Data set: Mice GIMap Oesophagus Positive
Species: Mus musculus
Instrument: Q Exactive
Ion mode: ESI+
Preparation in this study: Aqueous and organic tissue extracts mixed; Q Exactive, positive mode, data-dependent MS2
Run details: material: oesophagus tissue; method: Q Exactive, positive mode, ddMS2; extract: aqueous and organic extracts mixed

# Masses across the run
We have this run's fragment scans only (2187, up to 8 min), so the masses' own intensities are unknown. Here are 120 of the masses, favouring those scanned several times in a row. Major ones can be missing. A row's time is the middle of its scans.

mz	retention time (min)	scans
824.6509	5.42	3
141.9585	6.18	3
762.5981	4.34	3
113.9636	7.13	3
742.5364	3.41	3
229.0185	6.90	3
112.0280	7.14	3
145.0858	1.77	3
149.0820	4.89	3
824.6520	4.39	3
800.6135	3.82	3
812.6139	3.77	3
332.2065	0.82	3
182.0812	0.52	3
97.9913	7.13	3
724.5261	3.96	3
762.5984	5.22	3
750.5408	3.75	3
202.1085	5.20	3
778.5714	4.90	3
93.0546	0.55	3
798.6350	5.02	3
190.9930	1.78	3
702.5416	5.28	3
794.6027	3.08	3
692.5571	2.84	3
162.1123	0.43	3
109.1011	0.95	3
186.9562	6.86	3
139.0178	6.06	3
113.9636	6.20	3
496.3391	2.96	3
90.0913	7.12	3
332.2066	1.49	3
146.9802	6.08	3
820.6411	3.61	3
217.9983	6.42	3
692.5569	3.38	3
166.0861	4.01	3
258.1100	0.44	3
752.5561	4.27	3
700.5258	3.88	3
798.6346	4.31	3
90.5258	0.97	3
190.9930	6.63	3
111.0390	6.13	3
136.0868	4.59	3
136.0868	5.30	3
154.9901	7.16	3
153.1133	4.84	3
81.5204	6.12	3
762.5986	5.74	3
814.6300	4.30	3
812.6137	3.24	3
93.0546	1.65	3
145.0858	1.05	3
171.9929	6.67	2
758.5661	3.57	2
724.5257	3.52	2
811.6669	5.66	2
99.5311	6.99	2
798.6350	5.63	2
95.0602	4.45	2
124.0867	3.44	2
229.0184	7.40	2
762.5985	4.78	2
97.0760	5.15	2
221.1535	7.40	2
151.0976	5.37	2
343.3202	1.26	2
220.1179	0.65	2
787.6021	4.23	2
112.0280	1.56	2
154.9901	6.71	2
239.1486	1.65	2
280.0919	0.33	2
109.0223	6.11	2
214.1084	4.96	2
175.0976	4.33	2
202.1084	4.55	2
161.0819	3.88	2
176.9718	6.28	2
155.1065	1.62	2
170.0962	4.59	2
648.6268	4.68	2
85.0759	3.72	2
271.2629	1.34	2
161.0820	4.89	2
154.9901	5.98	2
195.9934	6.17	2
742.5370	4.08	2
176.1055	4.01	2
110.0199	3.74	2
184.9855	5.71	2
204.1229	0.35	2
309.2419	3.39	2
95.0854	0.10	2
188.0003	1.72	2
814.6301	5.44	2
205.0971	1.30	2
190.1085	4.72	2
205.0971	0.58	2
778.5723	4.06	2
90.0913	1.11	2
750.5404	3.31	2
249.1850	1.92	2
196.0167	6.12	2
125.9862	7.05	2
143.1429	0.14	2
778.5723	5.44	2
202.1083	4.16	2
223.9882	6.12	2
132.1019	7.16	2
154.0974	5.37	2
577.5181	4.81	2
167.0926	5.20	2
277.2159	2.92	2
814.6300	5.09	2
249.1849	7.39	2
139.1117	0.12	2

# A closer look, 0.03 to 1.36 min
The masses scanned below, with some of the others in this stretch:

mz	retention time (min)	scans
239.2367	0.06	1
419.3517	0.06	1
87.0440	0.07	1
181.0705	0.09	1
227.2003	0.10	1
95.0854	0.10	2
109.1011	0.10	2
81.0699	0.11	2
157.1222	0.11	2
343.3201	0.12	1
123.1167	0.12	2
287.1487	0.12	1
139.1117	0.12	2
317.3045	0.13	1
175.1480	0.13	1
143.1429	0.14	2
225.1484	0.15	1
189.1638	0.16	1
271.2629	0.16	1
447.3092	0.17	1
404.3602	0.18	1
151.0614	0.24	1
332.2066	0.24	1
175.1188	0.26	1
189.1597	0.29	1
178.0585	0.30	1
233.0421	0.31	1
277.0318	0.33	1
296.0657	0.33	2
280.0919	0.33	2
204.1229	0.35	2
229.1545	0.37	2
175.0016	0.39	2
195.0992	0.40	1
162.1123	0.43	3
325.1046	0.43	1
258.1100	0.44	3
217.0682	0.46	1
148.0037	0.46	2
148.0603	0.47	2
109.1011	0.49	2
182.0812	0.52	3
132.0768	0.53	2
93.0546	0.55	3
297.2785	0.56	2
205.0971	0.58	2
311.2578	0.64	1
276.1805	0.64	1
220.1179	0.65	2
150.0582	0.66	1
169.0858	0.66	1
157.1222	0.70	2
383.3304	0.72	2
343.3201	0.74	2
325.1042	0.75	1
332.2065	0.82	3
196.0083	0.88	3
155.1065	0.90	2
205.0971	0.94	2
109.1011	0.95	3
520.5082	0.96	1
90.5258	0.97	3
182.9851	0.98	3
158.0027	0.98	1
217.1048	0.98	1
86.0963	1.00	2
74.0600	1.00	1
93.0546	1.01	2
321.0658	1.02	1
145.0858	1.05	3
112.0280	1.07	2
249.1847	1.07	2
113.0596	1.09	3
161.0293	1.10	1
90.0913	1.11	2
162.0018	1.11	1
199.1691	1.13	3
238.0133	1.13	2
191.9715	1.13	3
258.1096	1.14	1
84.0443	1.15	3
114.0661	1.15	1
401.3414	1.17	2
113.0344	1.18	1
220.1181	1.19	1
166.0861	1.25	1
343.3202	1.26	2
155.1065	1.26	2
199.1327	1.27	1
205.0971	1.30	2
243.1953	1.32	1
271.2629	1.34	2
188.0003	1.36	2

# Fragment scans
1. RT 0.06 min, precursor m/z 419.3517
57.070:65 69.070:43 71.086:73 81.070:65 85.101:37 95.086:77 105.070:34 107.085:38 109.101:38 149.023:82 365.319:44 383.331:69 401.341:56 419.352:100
Assigned product ions: 95.086 C7H11+, 71.086 C5H11+. Ion C27H47O3+, likely [M+H]+ of C27H46O3; structure open. Estimated probability 0.76. Class: Steroids and steroid derivatives.
Candidates for C27H46O3 [M+H]+, with the chance of each: 0.25 7alpha,25-dihydroxycholesterol, CC(CCCC(C)(C)O)C1CCC2C3C(O)C=C4CC(O)CCC4(C)C3CCC12C | 0.08 CC(C)CCCC(C)C1CCC2C3CC(=O)C4CC(O)C(O)CC4(C)C3CCC12C | 0.07 CC(C)CCCC(C)C1CCC2C3CC4OC45C(O)C(O)CCC5(C)C3CCC12C | 0.06 CC(C)CCCC(C)C1CCC2C3C(O)C=C4CC(O)C(O)CC4(C)C3CCC12C | 0.05 CC(C)CCCC(C)C1CCC2C3CC(=O)C4C(O)C(O)CCC4(C)C3CCC12C | 0.49 not listed

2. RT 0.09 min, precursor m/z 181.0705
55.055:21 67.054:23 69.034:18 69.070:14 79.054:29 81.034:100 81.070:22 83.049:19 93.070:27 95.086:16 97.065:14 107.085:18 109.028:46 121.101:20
Assigned ions: 109.028 C6H5O2+, 81.034 C5H5O+, 67.054 C5H7+. [M+H]+ of C6H12O6; a weak lead is myo-Inositol, OC1C(O)C(O)C(O)C(O)C1O or something close to it. Estimated probability 0.64. Class: Organooxygen compounds.

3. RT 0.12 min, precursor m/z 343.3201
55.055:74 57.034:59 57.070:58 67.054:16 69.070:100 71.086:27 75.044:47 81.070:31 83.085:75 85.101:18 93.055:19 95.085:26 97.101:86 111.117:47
Fragments: 97.101 C7H13+, 83.085 C6H11+, 69.070 C5H9+, 55.055 C4H7+. Probably MG O-18:1, C21H42O3, as [M+H]+. Estimated probability 0.87.

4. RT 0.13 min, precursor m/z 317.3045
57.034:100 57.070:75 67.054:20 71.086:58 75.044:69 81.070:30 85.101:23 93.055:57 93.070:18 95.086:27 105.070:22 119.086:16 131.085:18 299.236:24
Fragments: 93.055 C3H9O3+, 81.070 C6H9+, 75.044 C3H7O2+, 71.086 C5H11+, 57.070 C4H9+, 57.034 C3H5O+. Probably MG O-16:0, C19H40O3, as [M+H]+. Estimated probability 0.87.

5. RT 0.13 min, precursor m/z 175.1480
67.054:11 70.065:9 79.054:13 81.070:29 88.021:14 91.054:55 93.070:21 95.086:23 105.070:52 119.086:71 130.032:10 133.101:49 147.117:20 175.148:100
Losses from the precursor: C2H4 to 147.117, C3H6 to 133.101, C4H8 to 119.086. Fragments with one fitting formula: 133.101 C10H13+, 119.086 C9H11+, 105.070 C8H9+, 91.054 C7H7+, 81.070 C6H9+.

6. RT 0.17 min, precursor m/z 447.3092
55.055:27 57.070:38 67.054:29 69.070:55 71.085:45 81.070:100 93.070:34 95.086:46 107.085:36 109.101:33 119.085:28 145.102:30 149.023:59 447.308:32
Fragments: 149.023 C8H5O3+, 81.070 C6H9+. Ion formula C27H43O5+; adduct and structure open. Estimated probability 1.00.

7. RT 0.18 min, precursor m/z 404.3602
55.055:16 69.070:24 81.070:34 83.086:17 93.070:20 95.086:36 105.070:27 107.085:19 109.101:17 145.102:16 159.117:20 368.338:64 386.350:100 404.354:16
Losses from the precursor: H2O to 386.350, 2 H2O to 368.338. Fragments with one fitting formula: 159.117 C12H15+, 105.070 C8H9+, 95.086 C7H11+, 81.070 C6H9+, 69.070 C5H9+.

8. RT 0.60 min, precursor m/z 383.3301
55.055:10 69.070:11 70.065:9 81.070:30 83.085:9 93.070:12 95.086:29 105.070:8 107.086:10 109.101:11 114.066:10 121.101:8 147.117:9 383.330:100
Fragments with one fitting formula: 109.101 C8H13+, 95.086 C7H11+, 93.070 C7H9+, 81.070 C6H9+, 69.070 C5H9+.

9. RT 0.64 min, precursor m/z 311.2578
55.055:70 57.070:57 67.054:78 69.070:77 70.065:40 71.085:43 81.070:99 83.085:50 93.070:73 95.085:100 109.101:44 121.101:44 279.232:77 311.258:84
Losses from the precursor: CH4O to 279.232. Fragments with one fitting formula: 95.085 C7H11+, 93.070 C7H9+, 81.070 C6H9+, 69.070 C5H9+, 67.054 C5H7+.

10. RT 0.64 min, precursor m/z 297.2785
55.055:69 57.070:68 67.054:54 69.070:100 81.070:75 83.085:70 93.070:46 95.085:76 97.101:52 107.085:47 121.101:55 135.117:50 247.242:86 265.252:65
Peaks explained: 247.242 C18H31+, 95.085 C7H11+, 81.070 C6H9+, 69.070 C5H9+. Tentatively the lipid FA 18:1 methyl ester (C19H36O2, [M+H]+). Estimated probability 0.65.

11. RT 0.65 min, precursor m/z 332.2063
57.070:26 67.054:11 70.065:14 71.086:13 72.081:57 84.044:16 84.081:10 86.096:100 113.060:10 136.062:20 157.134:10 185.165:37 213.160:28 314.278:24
Ion formula probably C16H30NO6+. A better scan would help confirm this. Estimated probability 0.69.

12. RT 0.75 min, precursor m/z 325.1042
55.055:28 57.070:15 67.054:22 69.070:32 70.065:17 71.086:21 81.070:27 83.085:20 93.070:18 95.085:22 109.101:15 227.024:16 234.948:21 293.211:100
Fragments with one fitting formula: 95.085 C7H11+, 81.070 C6H9+, 69.070 C5H9+, 67.054 C5H7+, 55.055 C4H7+.

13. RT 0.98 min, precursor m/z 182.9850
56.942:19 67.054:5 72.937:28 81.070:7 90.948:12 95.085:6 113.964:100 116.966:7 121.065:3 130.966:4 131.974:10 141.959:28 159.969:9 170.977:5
Reads as inorganic or metal-containing ion. Estimated probability 0.80.

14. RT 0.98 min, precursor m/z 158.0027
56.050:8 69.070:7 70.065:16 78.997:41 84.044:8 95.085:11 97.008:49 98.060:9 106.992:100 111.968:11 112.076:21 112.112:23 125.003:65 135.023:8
No confident match or formula.

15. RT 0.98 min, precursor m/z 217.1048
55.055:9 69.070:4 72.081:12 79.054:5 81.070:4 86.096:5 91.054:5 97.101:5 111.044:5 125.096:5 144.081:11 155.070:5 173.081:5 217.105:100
Fragments with one fitting formula: 91.054 C7H7+, 86.096 C5H12N+, 79.054 C6H7+, 72.081 C4H10N+, 55.055 C4H7+.

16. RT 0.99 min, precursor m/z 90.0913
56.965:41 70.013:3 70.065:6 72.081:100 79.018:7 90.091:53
[M+H]+ of C4H11NO; a weak lead is Dimethylethanolamine, CN(C)CCO or something close to it. Estimated probability 0.51. Class: Organonitrogen compounds.
Candidates for C4H11NO [M+H]+, with the chance of each: 0.49 Dimethylethanolamine, CN(C)CCO | 0.51 not listed

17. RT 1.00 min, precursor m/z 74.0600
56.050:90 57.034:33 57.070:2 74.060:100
Assigned ions: 57.034 C3H5O+, 56.050 C3H6N+. Ion C3H8NO+, likely [M+H]+ of C3H7NO; structure open. Estimated probability 0.92.
Candidates for C3H7NO [M+H]+, with the chance of each: 0.32 Aminoacetone, CC(=O)CN | 0.68 not listed

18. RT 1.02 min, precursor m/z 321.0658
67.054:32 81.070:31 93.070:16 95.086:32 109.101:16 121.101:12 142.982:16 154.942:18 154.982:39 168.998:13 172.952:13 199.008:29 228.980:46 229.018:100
Fragments with one fitting formula: 109.101 C8H13+, 95.086 C7H11+, 93.070 C7H9+, 81.070 C6H9+, 67.054 C5H7+.

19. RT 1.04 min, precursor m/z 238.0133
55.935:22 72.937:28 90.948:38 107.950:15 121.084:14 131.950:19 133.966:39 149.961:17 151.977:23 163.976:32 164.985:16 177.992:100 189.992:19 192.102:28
Reads as inorganic or metal-containing ion. Estimated probability 0.80.

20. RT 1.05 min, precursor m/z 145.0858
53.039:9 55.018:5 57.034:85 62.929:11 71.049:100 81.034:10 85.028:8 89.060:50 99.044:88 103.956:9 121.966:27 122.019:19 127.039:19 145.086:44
Fragments: 99.044 C5H7O2+, 89.060 C4H9O2+, 71.049 C4H7O+, 57.034 C3H5O+. Ion formula C7H13O3+; adduct and structure open. Estimated probability 1.00.
Candidates, with the chance of each: 0.21 1-butyrylglycerol, CCCC(=O)OCC(O)CO as [M+H-H2O]+ | 0.03 3-oxopropyl butanoate, CCCC(=O)OCCC=O as [M+H]+ | 0.76 not listed

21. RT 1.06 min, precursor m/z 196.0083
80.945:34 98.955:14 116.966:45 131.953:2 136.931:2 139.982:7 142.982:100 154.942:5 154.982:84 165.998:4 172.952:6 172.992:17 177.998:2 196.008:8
Reads as inorganic or metal-containing ion. Estimated probability 0.80.

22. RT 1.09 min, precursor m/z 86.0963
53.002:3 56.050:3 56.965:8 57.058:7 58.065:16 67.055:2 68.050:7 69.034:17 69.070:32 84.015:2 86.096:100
Fragments: 69.070 C5H9+, 58.065 C3H8N+, 56.050 C3H6N+. Ion C5H12N+, likely [M+H]+ of C5H11N; structure open. Estimated probability 0.80.
Candidates for C5H11N [M+H]+, with the chance of each: 0.09 pentan-2-imine, CCCC(C)=N | 0.06 Piperidine, C1CCNCC1 | 0.03 2-methylbutan-1-imine, CCC(C)C=N | 0.82 not listed

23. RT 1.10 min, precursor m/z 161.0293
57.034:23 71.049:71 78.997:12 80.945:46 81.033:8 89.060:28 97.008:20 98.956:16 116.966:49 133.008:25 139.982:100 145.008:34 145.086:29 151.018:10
Unassigned.

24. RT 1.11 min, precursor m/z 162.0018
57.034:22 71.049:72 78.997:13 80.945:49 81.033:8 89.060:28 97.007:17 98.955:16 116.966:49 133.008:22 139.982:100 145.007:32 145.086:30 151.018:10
No annotation.

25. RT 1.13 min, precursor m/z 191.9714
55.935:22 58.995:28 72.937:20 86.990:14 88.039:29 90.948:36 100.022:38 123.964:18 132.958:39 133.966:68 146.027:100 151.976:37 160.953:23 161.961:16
Reads as inorganic or metal-containing ion. Estimated probability 0.80.

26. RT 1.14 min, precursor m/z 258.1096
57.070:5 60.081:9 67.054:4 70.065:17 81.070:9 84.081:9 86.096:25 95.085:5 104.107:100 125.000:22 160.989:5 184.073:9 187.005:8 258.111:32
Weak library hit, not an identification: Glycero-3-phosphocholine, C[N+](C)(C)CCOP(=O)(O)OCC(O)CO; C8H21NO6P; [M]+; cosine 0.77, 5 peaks. Tentative formulas, best first: C8H21NO6P+, score 0.44. Fragments with one fitting formula: 104.107 C5H14NO+, 86.096 C5H12N+, 81.070 C6H9+, 70.065 C4H8N+, 60.081 C3H10N+.

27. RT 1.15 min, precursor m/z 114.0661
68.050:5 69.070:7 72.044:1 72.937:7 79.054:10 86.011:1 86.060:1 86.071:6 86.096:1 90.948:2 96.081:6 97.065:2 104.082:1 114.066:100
Fragment formulas: 86.071 C3H8N3+, 72.044 C3H6NO+. Ion formula C4H8N3O+; adduct and structure open.

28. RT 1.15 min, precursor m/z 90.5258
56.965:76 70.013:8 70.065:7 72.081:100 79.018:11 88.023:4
Unknown.

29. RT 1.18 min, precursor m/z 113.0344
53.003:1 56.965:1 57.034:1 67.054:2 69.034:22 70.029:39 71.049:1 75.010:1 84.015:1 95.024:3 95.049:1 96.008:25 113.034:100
Assigned ions: 96.008 C4H2NO2+, 95.024 C4H3N2O+, 70.029 C3H4NO+. [M+H]+ of C4H4N2O2; best candidate, uncertain: Uracil, O=c1cc[nH]c(=O)[nH]1. Estimated probability 0.58. Class: Diazines.
Candidates for C4H4N2O2 [M+H]+, with the chance of each: 0.58 Uracil, O=c1cc[nH]c(=O)[nH]1 | 0.42 not listed

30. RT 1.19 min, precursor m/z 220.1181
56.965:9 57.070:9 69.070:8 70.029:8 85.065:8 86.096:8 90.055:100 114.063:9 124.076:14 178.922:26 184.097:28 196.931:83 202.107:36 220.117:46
Assigned ions: 202.107 C9H16NO4+, 184.097 C9H14NO3+, 124.076 C7H10NO+, 90.055 C3H8NO2+. [M+H]+ of C9H17NO5; best candidate, uncertain: pantothenic acid, CC(C)(CO)C(O)C(=O)NCCC(=O)O. Estimated probability 0.64. Class: Organooxygen compounds.
Candidates for C9H17NO5 [M+H]+, with the chance of each: 0.64 pantothenic acid, CC(C)(CO)C(O)C(=O)NCCC(=O)O | 0.07 CC(C)(CO)C(O)C(=O)OCCC(N)=O | 0.04 3-[(3,5-dihydroxy-3-methylpentanoyl)amino]propanoic acid, CC(O)(CCO)CC(=O)NCCC(=O)O | 0.25 not listed

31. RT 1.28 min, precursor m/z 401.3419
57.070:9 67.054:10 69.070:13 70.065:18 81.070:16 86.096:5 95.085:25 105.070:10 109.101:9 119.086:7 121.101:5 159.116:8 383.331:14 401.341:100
Losses from the precursor: H2O to 383.331. Fragments with one fitting formula: 95.085 C7H11+, 81.070 C6H9+, 70.065 C4H8N+, 69.070 C5H9+, 67.054 C5H7+.

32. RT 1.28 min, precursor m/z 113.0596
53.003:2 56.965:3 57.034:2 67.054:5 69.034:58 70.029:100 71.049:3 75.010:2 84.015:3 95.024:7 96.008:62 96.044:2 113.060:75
Fragments: 69.034 C4H5O+, 67.054 C5H7+. Ion C6H9O2+, likely [M+H]+ of C6H8O2; structure open.

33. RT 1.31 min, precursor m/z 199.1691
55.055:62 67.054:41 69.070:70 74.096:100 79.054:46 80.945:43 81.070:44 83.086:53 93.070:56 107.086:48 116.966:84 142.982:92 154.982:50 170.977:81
Assigned product ions: 93.070 C7H9+, 83.086 C6H11+, 69.070 C5H9+, 55.055 C4H7+. Ion C12H23O2+, likely [M+H]+ of C12H22O2; structure open. Estimated probability 0.96.

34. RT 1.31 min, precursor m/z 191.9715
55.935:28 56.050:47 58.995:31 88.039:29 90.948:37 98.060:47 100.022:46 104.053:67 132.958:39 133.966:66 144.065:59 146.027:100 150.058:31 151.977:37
Reads as iron adduct ion (FeC4H8O5+). A better scan would help confirm this. Estimated probability 0.90.

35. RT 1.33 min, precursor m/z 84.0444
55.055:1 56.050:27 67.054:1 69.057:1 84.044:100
Ion C4H6NO+, likely [M+H]+ of C4H5NO; structure open. Estimated probability 0.80.

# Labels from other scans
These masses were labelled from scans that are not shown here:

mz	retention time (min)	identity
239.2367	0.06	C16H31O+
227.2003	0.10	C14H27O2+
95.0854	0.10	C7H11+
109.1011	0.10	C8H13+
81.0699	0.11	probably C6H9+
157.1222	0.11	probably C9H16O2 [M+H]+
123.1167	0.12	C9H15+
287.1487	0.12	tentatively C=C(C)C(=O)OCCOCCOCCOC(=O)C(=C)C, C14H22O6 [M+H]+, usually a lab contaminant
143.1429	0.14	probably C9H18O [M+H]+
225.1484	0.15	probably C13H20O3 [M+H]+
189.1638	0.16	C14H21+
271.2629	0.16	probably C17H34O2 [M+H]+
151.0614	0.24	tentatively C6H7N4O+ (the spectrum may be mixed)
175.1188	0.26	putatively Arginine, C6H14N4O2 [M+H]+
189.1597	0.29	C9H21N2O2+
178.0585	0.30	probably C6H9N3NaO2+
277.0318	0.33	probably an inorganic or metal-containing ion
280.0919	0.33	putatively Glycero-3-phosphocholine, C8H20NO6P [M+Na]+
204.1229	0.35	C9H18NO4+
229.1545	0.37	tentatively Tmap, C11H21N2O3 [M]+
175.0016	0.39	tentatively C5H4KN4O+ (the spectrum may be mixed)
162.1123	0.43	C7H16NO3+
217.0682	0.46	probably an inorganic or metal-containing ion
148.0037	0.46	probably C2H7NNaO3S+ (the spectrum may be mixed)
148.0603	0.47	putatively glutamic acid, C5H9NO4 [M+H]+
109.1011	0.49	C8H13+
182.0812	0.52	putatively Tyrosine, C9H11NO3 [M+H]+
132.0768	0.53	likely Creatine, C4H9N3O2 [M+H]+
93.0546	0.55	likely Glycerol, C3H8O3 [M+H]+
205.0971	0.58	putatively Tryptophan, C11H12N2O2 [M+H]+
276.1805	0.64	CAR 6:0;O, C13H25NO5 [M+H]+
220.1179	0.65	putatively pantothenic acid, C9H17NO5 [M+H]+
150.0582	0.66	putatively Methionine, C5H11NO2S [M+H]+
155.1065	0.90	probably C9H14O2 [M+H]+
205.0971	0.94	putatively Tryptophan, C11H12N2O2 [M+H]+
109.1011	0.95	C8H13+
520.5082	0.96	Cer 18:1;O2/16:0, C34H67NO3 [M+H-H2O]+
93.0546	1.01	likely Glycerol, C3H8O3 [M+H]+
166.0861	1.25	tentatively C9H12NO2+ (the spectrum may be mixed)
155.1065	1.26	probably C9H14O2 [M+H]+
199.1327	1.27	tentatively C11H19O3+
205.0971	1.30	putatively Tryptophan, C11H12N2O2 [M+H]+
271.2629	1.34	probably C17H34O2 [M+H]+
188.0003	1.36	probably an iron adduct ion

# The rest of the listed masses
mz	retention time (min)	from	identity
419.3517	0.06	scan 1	probably C27H46O3 [M+H]+
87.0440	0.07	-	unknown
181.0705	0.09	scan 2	tentatively myo-Inositol or an isomer, C6H12O6 [M+H]+
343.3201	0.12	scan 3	likely MG O-18:1, C21H42O3 [M+H]+
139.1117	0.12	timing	probably [M+H-H2O]+ of the molecule that gives 157.1222 (C9H16O2)
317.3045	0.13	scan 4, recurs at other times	likely MG O-16:0, C19H40O3 [M+H]+ (perhaps background, or a peak's tail)
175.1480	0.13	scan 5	unknown
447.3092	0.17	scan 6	C27H43O5+
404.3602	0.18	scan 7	unknown
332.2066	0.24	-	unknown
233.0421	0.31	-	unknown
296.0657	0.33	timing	probably [M+K]+ of the molecule that gives 280.0919 (putatively Glycero-3-phosphocholine)
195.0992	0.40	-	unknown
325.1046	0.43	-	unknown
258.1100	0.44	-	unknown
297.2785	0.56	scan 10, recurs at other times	tentatively FA 18:1 methyl ester, C19H36O2 [M+H]+ (perhaps background, or a peak's tail)
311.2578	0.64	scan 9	unknown
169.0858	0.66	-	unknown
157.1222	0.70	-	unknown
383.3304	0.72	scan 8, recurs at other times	unknown (perhaps background, or a peak's tail)
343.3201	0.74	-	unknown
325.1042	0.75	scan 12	unknown
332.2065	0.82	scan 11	tentatively C16H30NO6+
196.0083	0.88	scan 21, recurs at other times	probably an inorganic or metal-containing ion (perhaps background, or a peak's tail)
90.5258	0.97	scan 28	unknown
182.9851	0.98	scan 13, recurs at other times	probably an inorganic or metal-containing ion (perhaps background, or a peak's tail)
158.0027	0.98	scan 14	unknown
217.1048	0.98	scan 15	unknown
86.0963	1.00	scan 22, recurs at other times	probably C5H11N [M+H]+ (perhaps background, or a peak's tail)
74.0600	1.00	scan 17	probably C3H7NO [M+H]+
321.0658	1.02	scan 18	unknown
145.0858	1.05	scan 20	C7H13O3+
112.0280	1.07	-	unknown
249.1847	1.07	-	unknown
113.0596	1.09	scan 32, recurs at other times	probably C6H8O2 [M+H]+ (perhaps background, or a peak's tail)
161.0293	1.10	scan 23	unknown
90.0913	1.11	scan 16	tentatively Dimethylethanolamine or an isomer, C4H11NO [M+H]+
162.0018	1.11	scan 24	unknown
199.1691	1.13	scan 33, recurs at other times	probably C12H22O2 [M+H]+ (perhaps background, or a peak's tail)
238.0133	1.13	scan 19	probably an inorganic or metal-containing ion
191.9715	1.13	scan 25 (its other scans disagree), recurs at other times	probably an inorganic or metal-containing ion (perhaps background, or a peak's tail)
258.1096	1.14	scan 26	unknown
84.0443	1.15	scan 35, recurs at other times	probably C4H5NO [M+H]+ (perhaps background, or a peak's tail)
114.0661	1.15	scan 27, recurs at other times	probably C4H8N3O+ (perhaps background, or a peak's tail)
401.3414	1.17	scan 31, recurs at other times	unknown (perhaps background, or a peak's tail)
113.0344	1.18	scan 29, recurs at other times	tentatively Uracil, C4H4N2O2 [M+H]+ (perhaps background, or a peak's tail)
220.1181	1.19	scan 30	tentatively pantothenic acid, C9H17NO5 [M+H]+
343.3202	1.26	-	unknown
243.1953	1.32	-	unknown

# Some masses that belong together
- At 0.11 min, 2 masses probably come from one molecule, C9H16O2: 157.1222 [M+H]+ and 139.1117 [M+H-H2O]+.
- At 0.33 min, 2 masses probably come from one molecule, putatively Glycero-3-phosphocholine (C8H20NO6P): 280.0919 [M+Na]+ and 296.0657 [M+K]+.